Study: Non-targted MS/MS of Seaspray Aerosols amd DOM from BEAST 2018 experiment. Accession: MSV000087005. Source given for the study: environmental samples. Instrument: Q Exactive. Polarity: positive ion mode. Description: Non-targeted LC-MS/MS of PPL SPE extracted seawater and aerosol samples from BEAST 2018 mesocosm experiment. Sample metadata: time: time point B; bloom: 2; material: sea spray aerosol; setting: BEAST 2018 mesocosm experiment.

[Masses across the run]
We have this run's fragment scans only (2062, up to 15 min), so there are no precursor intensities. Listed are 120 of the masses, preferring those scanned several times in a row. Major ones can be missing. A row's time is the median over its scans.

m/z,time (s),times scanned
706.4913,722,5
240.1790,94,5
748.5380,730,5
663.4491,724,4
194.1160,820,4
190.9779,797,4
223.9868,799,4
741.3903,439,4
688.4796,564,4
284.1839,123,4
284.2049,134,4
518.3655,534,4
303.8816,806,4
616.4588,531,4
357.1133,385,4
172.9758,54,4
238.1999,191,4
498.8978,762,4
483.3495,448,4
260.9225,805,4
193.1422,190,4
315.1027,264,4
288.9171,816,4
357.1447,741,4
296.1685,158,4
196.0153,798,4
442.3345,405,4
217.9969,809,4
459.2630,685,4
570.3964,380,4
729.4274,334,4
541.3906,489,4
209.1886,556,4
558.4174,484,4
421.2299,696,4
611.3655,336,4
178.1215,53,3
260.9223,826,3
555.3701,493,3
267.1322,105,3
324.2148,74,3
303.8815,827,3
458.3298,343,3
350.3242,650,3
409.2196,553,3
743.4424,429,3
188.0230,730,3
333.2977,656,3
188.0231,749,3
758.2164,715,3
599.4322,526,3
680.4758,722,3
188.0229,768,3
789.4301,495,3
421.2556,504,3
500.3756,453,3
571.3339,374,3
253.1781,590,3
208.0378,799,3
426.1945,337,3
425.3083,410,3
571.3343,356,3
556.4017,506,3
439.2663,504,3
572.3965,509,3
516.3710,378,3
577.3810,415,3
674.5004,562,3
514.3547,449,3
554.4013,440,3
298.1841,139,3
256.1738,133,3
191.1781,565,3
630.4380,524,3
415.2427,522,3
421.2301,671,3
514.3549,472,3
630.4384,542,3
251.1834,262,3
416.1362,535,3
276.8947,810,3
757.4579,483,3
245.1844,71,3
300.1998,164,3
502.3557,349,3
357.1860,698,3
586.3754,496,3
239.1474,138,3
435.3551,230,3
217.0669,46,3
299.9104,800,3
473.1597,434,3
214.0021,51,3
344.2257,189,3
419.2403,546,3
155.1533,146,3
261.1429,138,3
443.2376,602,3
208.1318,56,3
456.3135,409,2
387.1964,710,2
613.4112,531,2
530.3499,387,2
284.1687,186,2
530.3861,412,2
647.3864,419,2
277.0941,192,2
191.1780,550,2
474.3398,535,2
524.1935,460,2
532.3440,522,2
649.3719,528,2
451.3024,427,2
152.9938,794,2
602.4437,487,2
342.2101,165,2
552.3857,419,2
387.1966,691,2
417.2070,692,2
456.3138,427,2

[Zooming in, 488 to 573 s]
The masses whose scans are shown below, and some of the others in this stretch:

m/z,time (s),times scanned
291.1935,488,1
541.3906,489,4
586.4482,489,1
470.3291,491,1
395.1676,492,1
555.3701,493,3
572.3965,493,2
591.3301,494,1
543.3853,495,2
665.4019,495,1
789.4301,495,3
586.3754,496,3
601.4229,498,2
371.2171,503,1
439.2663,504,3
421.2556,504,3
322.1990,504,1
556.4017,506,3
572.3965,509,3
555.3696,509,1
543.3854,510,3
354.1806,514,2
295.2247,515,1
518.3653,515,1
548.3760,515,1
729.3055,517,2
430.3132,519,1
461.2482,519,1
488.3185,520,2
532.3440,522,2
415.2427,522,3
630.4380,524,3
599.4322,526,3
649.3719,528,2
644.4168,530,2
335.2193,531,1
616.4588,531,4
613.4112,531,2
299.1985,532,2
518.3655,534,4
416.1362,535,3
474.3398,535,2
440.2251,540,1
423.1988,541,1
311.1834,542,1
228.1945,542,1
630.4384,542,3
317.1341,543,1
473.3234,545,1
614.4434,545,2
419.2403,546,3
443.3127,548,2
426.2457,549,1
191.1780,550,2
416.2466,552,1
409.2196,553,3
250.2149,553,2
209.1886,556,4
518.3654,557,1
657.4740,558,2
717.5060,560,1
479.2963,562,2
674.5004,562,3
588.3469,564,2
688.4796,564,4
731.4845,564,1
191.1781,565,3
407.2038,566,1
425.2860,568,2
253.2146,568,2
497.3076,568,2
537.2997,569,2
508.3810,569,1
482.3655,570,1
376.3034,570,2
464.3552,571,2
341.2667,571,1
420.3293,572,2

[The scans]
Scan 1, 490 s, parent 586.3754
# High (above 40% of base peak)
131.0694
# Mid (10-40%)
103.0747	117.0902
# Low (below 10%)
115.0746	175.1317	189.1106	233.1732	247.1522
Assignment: Ion C27H56NO12+, likely [M+NH4]+ of C27H52O12; structure open. Class: Carboxylic acids and derivatives.
Peak formulas, by exact mass: 103.0747 = C5H11O2+; 117.0902 = C6H13O2+; 131.0694 = C6H11O3+; 175.1317 = C9H19O3+; 189.1106 = C9H17O4+

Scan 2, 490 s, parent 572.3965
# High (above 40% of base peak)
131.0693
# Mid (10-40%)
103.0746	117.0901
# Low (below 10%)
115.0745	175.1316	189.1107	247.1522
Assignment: Ion C27H58NO11+, likely [M+NH4]+ of C27H54O11; structure open. Class: Organooxygen compounds.
Peak formulas, by exact mass: 103.0746 = C5H11O2+; 117.0901 = C6H13O2+; 131.0693 = C6H11O3+; 175.1316 = C9H19O3+; 189.1107 = C9H17O4+
Candidates for C27H54O11 [M+NH4]+, with the chance of each: CC(O)COC(C)COC(C)COC(C)COC(C)COC(C)COC(C)COC(C)COC(C)C(=O)O (in silico) 0.21; CC(O)COC(C)COC(C)COC(C)C(=O)OC(C)COC(C)COC(C)COC(C)COC(C)CO 0.06; CC(O)COC(C)COC(C)COC(C)COC(C)COC(C)COC(C)COC(C)COCCC(=O)O 0.04; something else 0.69

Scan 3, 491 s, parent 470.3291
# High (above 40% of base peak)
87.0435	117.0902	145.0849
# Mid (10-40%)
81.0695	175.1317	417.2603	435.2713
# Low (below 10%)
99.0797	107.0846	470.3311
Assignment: Ion C22H48NO9+, likely [M+NH4]+ of C22H44O9; structure open.
Peak formulas, by exact mass: 81.0695 = C6H9+; 87.0435 = C4H7O2+; 99.0797 = C6H11O+; 107.0846 = C8H11+; 117.0902 = C6H13O2+; 145.0849 = C7H13O3+; 175.1317 = C9H19O3+; 470.3311 = C22H48NO9+ (precursor)

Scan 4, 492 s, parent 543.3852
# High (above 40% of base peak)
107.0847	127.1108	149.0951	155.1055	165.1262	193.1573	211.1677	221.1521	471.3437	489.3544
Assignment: Ion C30H55O8+, likely [M+H]+ of C30H54O8; structure open. Class: Prenol lipids.
Peak formulas, by exact mass: 107.0847 = C8H11+; 127.1108 = C8H15O+; 149.0951 = C10H13O+; 155.1055 = C9H15O2+; 165.1262 = C11H17O+; 193.1573 = C13H21O+; 211.1677 = C13H23O2+; 221.1521 = C14H21O2+; 471.3437 = C30H47O4+; 489.3544 = C30H49O5+ (3 H2O lost)

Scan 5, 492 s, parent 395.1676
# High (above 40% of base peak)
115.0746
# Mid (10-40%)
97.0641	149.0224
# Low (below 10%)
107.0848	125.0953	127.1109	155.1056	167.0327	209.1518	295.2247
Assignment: Ion C20H27O8+, likely [M+H]+ of C20H26O8; structure open.
Peak formulas, by exact mass: 97.0641 = C6H9O+; 107.0848 = C8H11+; 115.0746 = C6H11O2+; 125.0953 = C8H13O+; 127.1109 = C8H15O+; 149.0224 = C8H5O3+; 155.1056 = C9H15O2+; 167.0327 = C8H7O4+; 209.1518 = C13H21O2+

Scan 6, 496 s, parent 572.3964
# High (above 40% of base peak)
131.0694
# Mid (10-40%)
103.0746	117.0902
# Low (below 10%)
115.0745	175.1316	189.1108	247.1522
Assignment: Ion C27H58NO11+, likely [M+NH4]+ of C27H54O11; structure open. Class: Organooxygen compounds.
Peak formulas, by exact mass: 103.0746 = C5H11O2+; 117.0902 = C6H13O2+; 131.0694 = C6H11O3+; 175.1316 = C9H19O3+; 189.1108 = C9H17O4+
Candidates for C27H54O11 [M+NH4]+, with the chance of each: CC(O)COC(C)COC(C)COC(C)COC(C)COC(C)COC(C)COC(C)COC(C)C(=O)O (in silico) 0.21; CC(O)COC(C)COC(C)COC(C)C(=O)OC(C)COC(C)COC(C)COC(C)COC(C)CO 0.06; CC(O)COC(C)COC(C)COC(C)COC(C)COC(C)COC(C)COC(C)COCCC(=O)O 0.04; something else 0.69

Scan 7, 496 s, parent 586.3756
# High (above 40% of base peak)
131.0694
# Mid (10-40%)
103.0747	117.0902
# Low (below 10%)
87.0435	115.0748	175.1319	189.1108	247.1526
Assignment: Ion C27H56NO12+, likely [M+NH4]+ of C27H52O12; structure open. Class: Carboxylic acids and derivatives.
Peak formulas, by exact mass: 103.0747 = C5H11O2+; 117.0902 = C6H13O2+; 131.0694 = C6H11O3+; 175.1319 = C9H19O3+; 189.1108 = C9H17O4+

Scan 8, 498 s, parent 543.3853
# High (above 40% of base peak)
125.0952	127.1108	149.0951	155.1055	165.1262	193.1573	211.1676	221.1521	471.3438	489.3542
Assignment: Ion C30H55O8+, likely [M+H]+ of C30H54O8; structure open. Class: Prenol lipids.
Peak formulas, by exact mass: 125.0952 = C8H13O+; 127.1108 = C8H15O+; 149.0951 = C10H13O+; 155.1055 = C9H15O2+; 165.1262 = C11H17O+; 193.1573 = C13H21O+; 211.1676 = C13H23O2+; 221.1521 = C14H21O2+; 471.3438 = C30H47O4+; 489.3542 = C30H49O5+ (3 H2O lost)

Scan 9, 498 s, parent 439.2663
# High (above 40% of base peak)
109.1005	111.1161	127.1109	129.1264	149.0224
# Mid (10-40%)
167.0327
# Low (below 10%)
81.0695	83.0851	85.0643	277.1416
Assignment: Ion C24H39O7+, likely [M+H]+ of C24H38O7; structure open.
Peak formulas, by exact mass: 83.0851 = C6H11+; 85.0643 = C5H9O+; 109.1005 = C8H13+; 111.1161 = C8H15+; 127.1109 = C8H15O+; 129.1264 = C8H17O+; 149.0224 = C8H5O3+; 167.0327 = C8H7O4+

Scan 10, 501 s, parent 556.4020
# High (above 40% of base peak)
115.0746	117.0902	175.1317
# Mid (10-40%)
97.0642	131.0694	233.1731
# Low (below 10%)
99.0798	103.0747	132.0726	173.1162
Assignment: Ion C27H58NO10+, likely [M+NH4]+ of C27H54O10; structure open.
Peak formulas, by exact mass: 97.0642 = C6H9O+; 99.0798 = C6H11O+; 103.0747 = C5H11O2+; 115.0746 = C6H11O2+; 117.0902 = C6H13O2+; 131.0694 = C6H11O3+; 173.1162 = C9H17O3+; 175.1317 = C9H19O3+; 233.1731 = C12H25O4+

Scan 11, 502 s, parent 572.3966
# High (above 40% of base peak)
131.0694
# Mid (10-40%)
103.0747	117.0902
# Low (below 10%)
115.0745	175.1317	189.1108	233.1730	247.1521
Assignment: Ion C27H58NO11+, likely [M+NH4]+ of C27H54O11; structure open. Class: Organooxygen compounds.
Peak formulas, by exact mass: 103.0747 = C5H11O2+; 115.0745 = C6H11O2+; 117.0902 = C6H13O2+; 131.0694 = C6H11O3+; 175.1317 = C9H19O3+; 189.1108 = C9H17O4+
Candidates for C27H54O11 [M+NH4]+, with the chance of each: CC(O)COC(C)COC(C)COC(C)COC(C)COC(C)COC(C)COC(C)COC(C)C(=O)O (in silico) 0.21; CC(O)COC(C)COC(C)COC(C)C(=O)OC(C)COC(C)COC(C)COC(C)COC(C)CO 0.06; CC(O)COC(C)COC(C)COC(C)COC(C)COC(C)COC(C)COC(C)COCCC(=O)O 0.04; something else 0.69

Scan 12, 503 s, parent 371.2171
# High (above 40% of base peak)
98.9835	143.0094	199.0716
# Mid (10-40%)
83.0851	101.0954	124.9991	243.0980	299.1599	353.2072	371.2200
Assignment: Ion C16H36O7P+, likely [M+H]+ of C16H35O7P; structure open. Class: Organic phosphoric acids and derivatives.
Peak formulas, by exact mass: 83.0851 = C6H11+; 98.9835 = H4O4P+; 101.0954 = C6H13O+; 124.9991 = C2H6O4P+; 143.0094 = C2H8O5P+; 199.0716 = C6H16O5P+; 243.0980 = C8H20O6P+; 299.1599 = C12H28O6P+ (C4H8O lost); 353.2072 = C16H34O6P+ (H2O lost); 371.2200 = C16H36O7P+ (precursor)

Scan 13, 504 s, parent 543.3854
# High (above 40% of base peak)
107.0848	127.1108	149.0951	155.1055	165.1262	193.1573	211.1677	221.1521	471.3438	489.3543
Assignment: Ion C30H55O8+, likely [M+H]+ of C30H54O8; structure open. Class: Prenol lipids.
Peak formulas, by exact mass: 107.0848 = C8H11+; 127.1108 = C8H15O+; 149.0951 = C10H13O+; 155.1055 = C9H15O2+; 165.1262 = C11H17O+; 193.1573 = C13H21O+; 211.1677 = C13H23O2+; 221.1521 = C14H21O2+; 471.3438 = C30H47O4+; 489.3543 = C30H49O5+ (3 H2O lost)

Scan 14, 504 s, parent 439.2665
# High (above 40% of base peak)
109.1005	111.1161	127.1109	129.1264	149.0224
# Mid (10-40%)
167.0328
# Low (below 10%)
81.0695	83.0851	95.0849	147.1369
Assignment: Ion C24H39O7+, likely [M+H]+ of C24H38O7; structure open.
Peak formulas, by exact mass: 81.0695 = C6H9+; 83.0851 = C6H11+; 95.0849 = C7H11+; 109.1005 = C8H13+; 111.1161 = C8H15+; 127.1109 = C8H15O+; 129.1264 = C8H17O+; 147.1369 = C8H19O2+; 149.0224 = C8H5O3+; 167.0328 = C8H7O4+

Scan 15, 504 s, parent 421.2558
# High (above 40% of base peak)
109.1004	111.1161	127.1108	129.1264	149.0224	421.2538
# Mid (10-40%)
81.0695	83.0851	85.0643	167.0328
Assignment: Comes out with scan 9, and the two masses fit one molecule, C24H38O7, as [M+H]+ there and [M+H-H2O]+ here. The ion is then C24H37O6+.
Peak formulas, by exact mass: 81.0695 = C6H9+; 83.0851 = C6H11+; 85.0643 = C5H9O+; 109.1004 = C8H13+; 111.1161 = C8H15+; 127.1108 = C8H15O+; 129.1264 = C8H17O+; 149.0224 = C8H5O3+; 167.0328 = C8H7O4+; 421.2538 = C24H37O6+ (precursor)

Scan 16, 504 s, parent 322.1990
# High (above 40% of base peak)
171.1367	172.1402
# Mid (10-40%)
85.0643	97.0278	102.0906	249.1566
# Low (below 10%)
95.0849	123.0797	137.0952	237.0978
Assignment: Ion formula probably C18H28NO4+. Some main peaks are unassigned, so the spectrum may be mixed.

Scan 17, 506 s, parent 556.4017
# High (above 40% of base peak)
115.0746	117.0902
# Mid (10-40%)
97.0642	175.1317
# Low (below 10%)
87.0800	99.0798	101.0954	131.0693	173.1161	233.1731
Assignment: Ion C27H58NO10+, likely [M+NH4]+ of C27H54O10; structure open.
Peak formulas, by exact mass: 97.0642 = C6H9O+; 115.0746 = C6H11O2+; 117.0902 = C6H13O2+; 131.0693 = C6H11O3+; 173.1161 = C9H17O3+; 175.1317 = C9H19O3+; 233.1731 = C12H25O4+

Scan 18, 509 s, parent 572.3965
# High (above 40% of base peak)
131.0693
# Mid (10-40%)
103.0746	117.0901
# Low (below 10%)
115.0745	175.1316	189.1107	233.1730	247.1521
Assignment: Ion C27H58NO11+, likely [M+NH4]+ of C27H54O11; structure open. Class: Organooxygen compounds.
Peak formulas, by exact mass: 103.0746 = C5H11O2+; 115.0745 = C6H11O2+; 117.0901 = C6H13O2+; 131.0693 = C6H11O3+; 175.1316 = C9H19O3+; 189.1107 = C9H17O4+
Candidates for C27H54O11 [M+NH4]+, with the chance of each: CC(O)COC(C)COC(C)COC(C)COC(C)COC(C)COC(C)COC(C)COC(C)C(=O)O (in silico) 0.21; CC(O)COC(C)COC(C)COC(C)C(=O)OC(C)COC(C)COC(C)COC(C)COC(C)CO 0.06; CC(O)COC(C)COC(C)COC(C)COC(C)COC(C)COC(C)COC(C)COCCC(=O)O 0.04; something else 0.69

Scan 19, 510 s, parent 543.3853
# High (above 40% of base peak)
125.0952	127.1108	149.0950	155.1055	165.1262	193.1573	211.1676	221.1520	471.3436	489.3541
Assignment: Ion C30H55O8+, likely [M+H]+ of C30H54O8; structure open. Class: Prenol lipids.
Peak formulas, by exact mass: 125.0952 = C8H13O+; 127.1108 = C8H15O+; 149.0950 = C10H13O+; 155.1055 = C9H15O2+; 165.1262 = C11H17O+; 193.1573 = C13H21O+; 211.1676 = C13H23O2+; 221.1520 = C14H21O2+; 471.3436 = C30H47O4+; 489.3541 = C30H49O5+ (3 H2O lost)

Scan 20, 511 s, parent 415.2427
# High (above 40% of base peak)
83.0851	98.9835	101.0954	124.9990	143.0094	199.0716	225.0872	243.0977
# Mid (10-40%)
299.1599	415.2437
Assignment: [M+H]+ of C18H39O8P; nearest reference CCCCOCCOP(=O)(OCCOCCCC)OCCOCCC(C)O, or a close isomer.
Peak formulas, by exact mass: 83.0851 = C6H11+; 98.9835 = H4O4P+; 101.0954 = C6H13O+; 124.9990 = C2H6O4P+; 143.0094 = C2H8O5P+; 199.0716 = C6H16O5P+; 225.0872 = C8H18O5P+; 243.0977 = C8H20O6P+; 299.1599 = C12H28O6P+; 415.2437 = C18H40O8P+ (precursor)

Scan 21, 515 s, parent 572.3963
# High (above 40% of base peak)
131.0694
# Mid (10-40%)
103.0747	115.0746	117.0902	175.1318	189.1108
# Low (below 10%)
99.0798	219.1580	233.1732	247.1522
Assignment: Ion C27H58NO11+, likely [M+NH4]+ of C27H54O11; structure open. Class: Organooxygen compounds.
Peak formulas, by exact mass: 103.0747 = C5H11O2+; 115.0746 = C6H11O2+; 117.0902 = C6H13O2+; 131.0694 = C6H11O3+; 175.1318 = C9H19O3+; 189.1108 = C9H17O4+; 233.1732 = C12H25O4+
Candidates for C27H54O11 [M+NH4]+, with the chance of each: CC(O)COC(C)COC(C)COC(C)COC(C)COC(C)COC(C)COC(C)COC(C)C(=O)O (in silico) 0.21; CC(O)COC(C)COC(C)COC(C)C(=O)OC(C)COC(C)COC(C)COC(C)COC(C)CO 0.06; CC(O)COC(C)COC(C)COC(C)COC(C)COC(C)COC(C)COC(C)COCCC(=O)O 0.04; something else 0.69

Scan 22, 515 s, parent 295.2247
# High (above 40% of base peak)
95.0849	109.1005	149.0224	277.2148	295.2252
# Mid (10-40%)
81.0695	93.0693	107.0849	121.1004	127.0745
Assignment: Ion C18H31O3+, likely [M+H]+ of C18H30O3; structure open.
Peak formulas, by exact mass: 81.0695 = C6H9+; 93.0693 = C7H9+; 95.0849 = C7H11+; 107.0849 = C8H11+; 109.1005 = C8H13+; 121.1004 = C9H13+; 127.0745 = C7H11O2+; 277.2148 = C18H29O2+ (H2O lost); 295.2252 = C18H31O3+ (precursor)

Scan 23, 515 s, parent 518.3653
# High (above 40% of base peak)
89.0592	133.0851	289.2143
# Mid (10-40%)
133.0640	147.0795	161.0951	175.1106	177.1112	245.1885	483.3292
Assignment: Ion C27H52NO8+, likely [M+NH4]+ of C27H48O8; structure open.
Peak formulas, by exact mass: 133.0640 = C9H9O+; 147.0795 = C10H11O+; 161.0951 = C11H13O+; 175.1106 = C12H15O+; 245.1885 = C17H25O+; 483.3292 = C27H47O7+ (H2O + NH3 lost)

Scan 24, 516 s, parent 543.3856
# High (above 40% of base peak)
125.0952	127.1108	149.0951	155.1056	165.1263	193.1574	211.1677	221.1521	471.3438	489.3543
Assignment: Ion C30H55O8+, likely [M+H]+ of C30H54O8; structure open. Class: Prenol lipids.
Peak formulas, by exact mass: 125.0952 = C8H13O+; 127.1108 = C8H15O+; 149.0951 = C10H13O+; 155.1056 = C9H15O2+; 165.1263 = C11H17O+; 193.1574 = C13H21O+; 211.1677 = C13H23O2+; 221.1521 = C14H21O2+; 471.3438 = C30H47O4+; 489.3543 = C30H49O5+ (3 H2O lost)

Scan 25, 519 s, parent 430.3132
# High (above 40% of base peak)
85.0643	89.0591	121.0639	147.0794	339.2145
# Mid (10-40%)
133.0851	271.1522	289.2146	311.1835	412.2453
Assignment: Ion C23H44NO6+, likely [M+NH4]+ of C23H40O6; structure open.
Peak formulas, by exact mass: 85.0643 = C5H9O+; 121.0639 = C8H9O+; 147.0794 = C10H11O+; 271.1522 = C14H23O5+

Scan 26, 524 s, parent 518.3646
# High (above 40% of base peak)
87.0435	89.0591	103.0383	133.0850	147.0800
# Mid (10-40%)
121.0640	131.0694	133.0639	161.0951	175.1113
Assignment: Ion C27H52NO8+, likely [M+NH4]+ of C27H48O8; structure open. This scan alone may not settle the call.
Peak formulas, by exact mass: 87.0435 = C4H7O2+; 103.0383 = C4H7O3+; 121.0640 = C8H9O+; 131.0694 = C6H11O3+; 133.0639 = C9H9O+; 147.0800 = C10H11O+; 161.0951 = C11H13O+; 175.1113 = C12H15O+

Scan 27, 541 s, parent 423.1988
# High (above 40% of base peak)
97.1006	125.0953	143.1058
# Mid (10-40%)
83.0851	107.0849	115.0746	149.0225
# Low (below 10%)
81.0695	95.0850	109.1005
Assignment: Ion C22H31O8+, likely [M+H]+ of C22H30O8; structure open.
Peak formulas, by exact mass: 81.0695 = C6H9+; 83.0851 = C6H11+; 95.0850 = C7H11+; 97.1006 = C7H13+; 107.0849 = C8H11+; 109.1005 = C8H13+; 115.0746 = C6H11O2+; 125.0953 = C8H13O+; 143.1058 = C8H15O2+; 149.0225 = C8H5O3+

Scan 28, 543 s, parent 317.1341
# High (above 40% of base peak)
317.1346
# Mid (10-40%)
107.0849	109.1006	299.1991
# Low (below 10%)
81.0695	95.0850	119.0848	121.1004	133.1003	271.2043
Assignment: Ion C16H22NaO5+, likely [M+Na]+ of C16H22O5; structure open.
Peak formulas, by exact mass: 81.0695 = C6H9+; 95.0850 = C7H11+; 107.0849 = C8H11+; 109.1006 = C8H13+; 119.0848 = C9H11+; 121.1004 = C9H13+; 133.1003 = C10H13+; 317.1346 = C16H22NaO5+ (precursor)

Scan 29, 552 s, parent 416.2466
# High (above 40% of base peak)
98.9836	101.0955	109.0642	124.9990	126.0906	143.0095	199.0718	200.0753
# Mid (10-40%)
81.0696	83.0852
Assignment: Tentatively bis(2-butoxyethyl) 2-(3-hydroxybutoxy)ethyl phosphate, CCCCOCCOP(=O)(OCCOCCCC)OCCOCCC(C)O or a related isomer (C18H39O8P, [M+H]+). The selected precursor is its M+1 isotope peak.

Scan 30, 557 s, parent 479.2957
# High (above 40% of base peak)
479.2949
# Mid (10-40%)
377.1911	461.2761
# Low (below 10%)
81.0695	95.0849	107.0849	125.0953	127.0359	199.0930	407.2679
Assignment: Ion formula probably C27H43O7+. This scan alone may not settle the call.

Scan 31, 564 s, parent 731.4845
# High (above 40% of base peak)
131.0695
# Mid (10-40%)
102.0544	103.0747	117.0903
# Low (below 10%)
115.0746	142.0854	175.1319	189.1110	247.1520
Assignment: Small ions: 131.0695 C6H11O3+, 117.0903 C6H13O2+, 115.0746 C6H11O2+, 103.0747 C5H11O2+, 102.0544 C4H8NO2+. Tentative formulas, best first: C34H71N2O14+ 0.08.

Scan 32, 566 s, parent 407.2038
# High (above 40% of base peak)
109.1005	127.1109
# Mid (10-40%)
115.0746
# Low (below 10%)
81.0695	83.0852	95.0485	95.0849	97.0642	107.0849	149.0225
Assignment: Ion formula probably C22H31O7+.
Peak formulas, by exact mass: 83.0852 = C6H11+; 109.1005 = C8H13+; 115.0746 = C6H11O2+; 127.1109 = C8H15O+

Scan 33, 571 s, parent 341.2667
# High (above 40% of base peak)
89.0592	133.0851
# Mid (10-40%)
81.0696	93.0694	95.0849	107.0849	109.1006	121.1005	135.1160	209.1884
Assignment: Tentatively 3-[(Z)-tetradec-9-enoyl]oxyhexanoic acid, CCCCC=CCCCCCCCC(=O)OC(CCC)CC(=O)O or a related isomer (C20H36O4, [M+H]+).
Peak formulas, by exact mass: 81.0696 = C6H9+; 93.0694 = C7H9+; 95.0849 = C7H11+; 107.0849 = C8H11+; 109.1006 = C8H13+; 121.1005 = C9H13+; 135.1160 = C10H15+; 209.1884 = C14H25O+
Candidates for C20H36O4 [M+H]+, with the chance of each: 3-[(Z)-tetradec-9-enoyl]oxyhexanoic acid, CCCCC=CCCCCCCCC(=O)OC(CCC)CC(=O)O 0.20; something else 0.80

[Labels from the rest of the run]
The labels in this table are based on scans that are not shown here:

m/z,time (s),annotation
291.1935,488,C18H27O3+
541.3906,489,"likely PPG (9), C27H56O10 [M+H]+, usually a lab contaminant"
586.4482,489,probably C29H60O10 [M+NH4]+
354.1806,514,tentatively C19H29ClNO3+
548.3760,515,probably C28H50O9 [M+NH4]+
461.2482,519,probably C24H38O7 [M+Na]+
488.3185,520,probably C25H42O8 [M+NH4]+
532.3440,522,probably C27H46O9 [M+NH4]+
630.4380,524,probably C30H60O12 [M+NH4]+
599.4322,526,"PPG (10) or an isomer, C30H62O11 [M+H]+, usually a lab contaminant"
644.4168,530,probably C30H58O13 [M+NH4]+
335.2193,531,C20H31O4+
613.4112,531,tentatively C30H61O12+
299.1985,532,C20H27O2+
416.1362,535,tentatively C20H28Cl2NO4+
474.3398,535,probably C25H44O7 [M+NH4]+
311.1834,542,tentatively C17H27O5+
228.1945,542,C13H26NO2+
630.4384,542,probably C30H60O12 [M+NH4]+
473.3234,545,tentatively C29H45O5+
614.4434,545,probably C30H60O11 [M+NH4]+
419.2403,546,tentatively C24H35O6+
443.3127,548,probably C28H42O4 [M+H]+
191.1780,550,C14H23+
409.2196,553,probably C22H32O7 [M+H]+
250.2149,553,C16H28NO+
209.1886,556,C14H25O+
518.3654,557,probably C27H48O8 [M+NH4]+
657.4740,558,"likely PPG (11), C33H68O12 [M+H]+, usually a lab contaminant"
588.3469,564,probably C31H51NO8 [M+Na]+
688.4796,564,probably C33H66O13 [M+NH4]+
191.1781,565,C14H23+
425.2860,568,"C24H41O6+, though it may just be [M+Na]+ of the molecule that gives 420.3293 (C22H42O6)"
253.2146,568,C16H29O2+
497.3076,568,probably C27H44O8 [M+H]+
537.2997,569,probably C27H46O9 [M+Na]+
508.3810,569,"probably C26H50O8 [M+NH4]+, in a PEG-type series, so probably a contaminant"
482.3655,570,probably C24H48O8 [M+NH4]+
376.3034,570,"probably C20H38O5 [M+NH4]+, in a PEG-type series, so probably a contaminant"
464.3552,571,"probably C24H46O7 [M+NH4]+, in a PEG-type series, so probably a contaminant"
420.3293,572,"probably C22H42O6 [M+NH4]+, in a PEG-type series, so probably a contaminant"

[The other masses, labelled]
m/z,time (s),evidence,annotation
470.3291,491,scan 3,probably C22H44O9 [M+NH4]+
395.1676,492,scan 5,probably C20H26O8 [M+H]+
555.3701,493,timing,probably [M+H]+ of the molecule that gives 572.3965 (C27H54O11)
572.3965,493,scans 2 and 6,probably C27H54O11 [M+NH4]+
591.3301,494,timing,probably [M+Na]+ of the molecule that gives 586.3754 (C27H52O12)
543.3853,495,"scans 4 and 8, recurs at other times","probably C30H54O8 [M+H]+ (perhaps background, or a peak's tail)"
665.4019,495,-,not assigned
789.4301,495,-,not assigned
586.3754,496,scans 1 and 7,probably C27H52O12 [M+NH4]+
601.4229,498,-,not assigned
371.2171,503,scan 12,probably C16H35O7P [M+H]+
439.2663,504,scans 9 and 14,probably C24H38O7 [M+H]+
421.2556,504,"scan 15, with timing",probably [M+H-H2O]+ of the molecule that gives 439.2663 (C24H38O7)
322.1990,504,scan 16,tentatively C18H28NO4+ (the spectrum may be mixed)
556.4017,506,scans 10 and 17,probably C27H54O10 [M+NH4]+
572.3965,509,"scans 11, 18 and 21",probably C27H54O11 [M+NH4]+
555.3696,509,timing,probably [M+H]+ of the molecule that gives 572.3965 (C27H54O11)
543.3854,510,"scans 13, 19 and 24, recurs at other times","probably C30H54O8 [M+H]+ (perhaps background, or a peak's tail)"
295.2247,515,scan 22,probably C18H30O3 [M+H]+
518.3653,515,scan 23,probably C27H48O8 [M+NH4]+
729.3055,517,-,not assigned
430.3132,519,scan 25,probably C23H40O6 [M+NH4]+
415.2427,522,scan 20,"tentatively CCCCOCCOP(=O)(OCCOCCCC)OCCOCCC(C)O or an isomer, C18H39O8P [M+H]+, usually a lab contaminant"
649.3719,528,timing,probably [M+Na]+ of the molecule that gives 644.4168 (C30H58O13)
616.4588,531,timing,"probably [M+NH4]+ of the molecule that gives 599.4322 (PPG (10) or an isomer), usually a lab contaminant"
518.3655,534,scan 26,probably C27H48O8 [M+NH4]+
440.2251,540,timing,probably [M+NH4]+ of the molecule that gives 423.1988 (C22H30O8)
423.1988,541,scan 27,probably C22H30O8 [M+H]+
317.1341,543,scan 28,probably C16H22O5 [M+Na]+
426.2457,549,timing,probably [M+NH4]+ of the molecule that gives 409.2196 (C22H32O7)
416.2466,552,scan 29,perhaps an isotope peak of C18H40O8P+
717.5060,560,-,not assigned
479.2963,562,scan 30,tentatively C27H43O7+
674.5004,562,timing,"probably [M+NH4]+ of the molecule that gives 657.4740 (likely PPG (11)), usually a lab contaminant"
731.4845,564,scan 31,not assigned
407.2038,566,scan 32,tentatively C22H31O7+
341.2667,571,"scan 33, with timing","tentatively 3-[(Z)-tetradec-9-enoyl]oxyhexanoic acid or an isomer, C20H36O4 [M+H]+, though it may just be [M+H-H2O]+ of the molecule that gives 376.3034 (C20H38O5)"

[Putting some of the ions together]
- At 493 s, 2 masses probably come from one molecule, C27H54O11: 572.3965 [M+NH4]+ and 555.3701 [M+H]+.
- At 496 s, 2 masses probably come from one molecule, C27H52O12: 586.3754 [M+NH4]+ and 591.3301 [M+Na]+.
- At 504 s, 2 masses probably come from one molecule, C24H38O7: 439.2663 [M+H]+ and 421.2556 [M+H-H2O]+.
- At 509 s, 2 masses probably come from one molecule, C27H54O11: 572.3965 [M+NH4]+ and 555.3696 [M+H]+.
- At 526 s, 2 masses probably come from one molecule, PPG (10) or an isomer (C30H62O11), usually a lab contaminant: 599.4322 [M+H]+ and 616.4588 [M+NH4]+.
- At 530 s, 2 masses probably come from one molecule, C30H58O13: 644.4168 [M+NH4]+ and 649.3719 [M+Na]+.
- At 541 s, 2 masses probably come from one molecule, C22H30O8: 423.1988 [M+H]+ and 440.2251 [M+NH4]+.
- At 553 s, 2 masses probably come from one molecule, C22H32O7: 409.2196 [M+H]+ and 426.2457 [M+NH4]+.
- At 558 s, 2 masses probably come from one molecule, likely PPG (11) (C33H68O12), usually a lab contaminant: 657.4740 [M+H]+ and 674.5004 [M+NH4]+.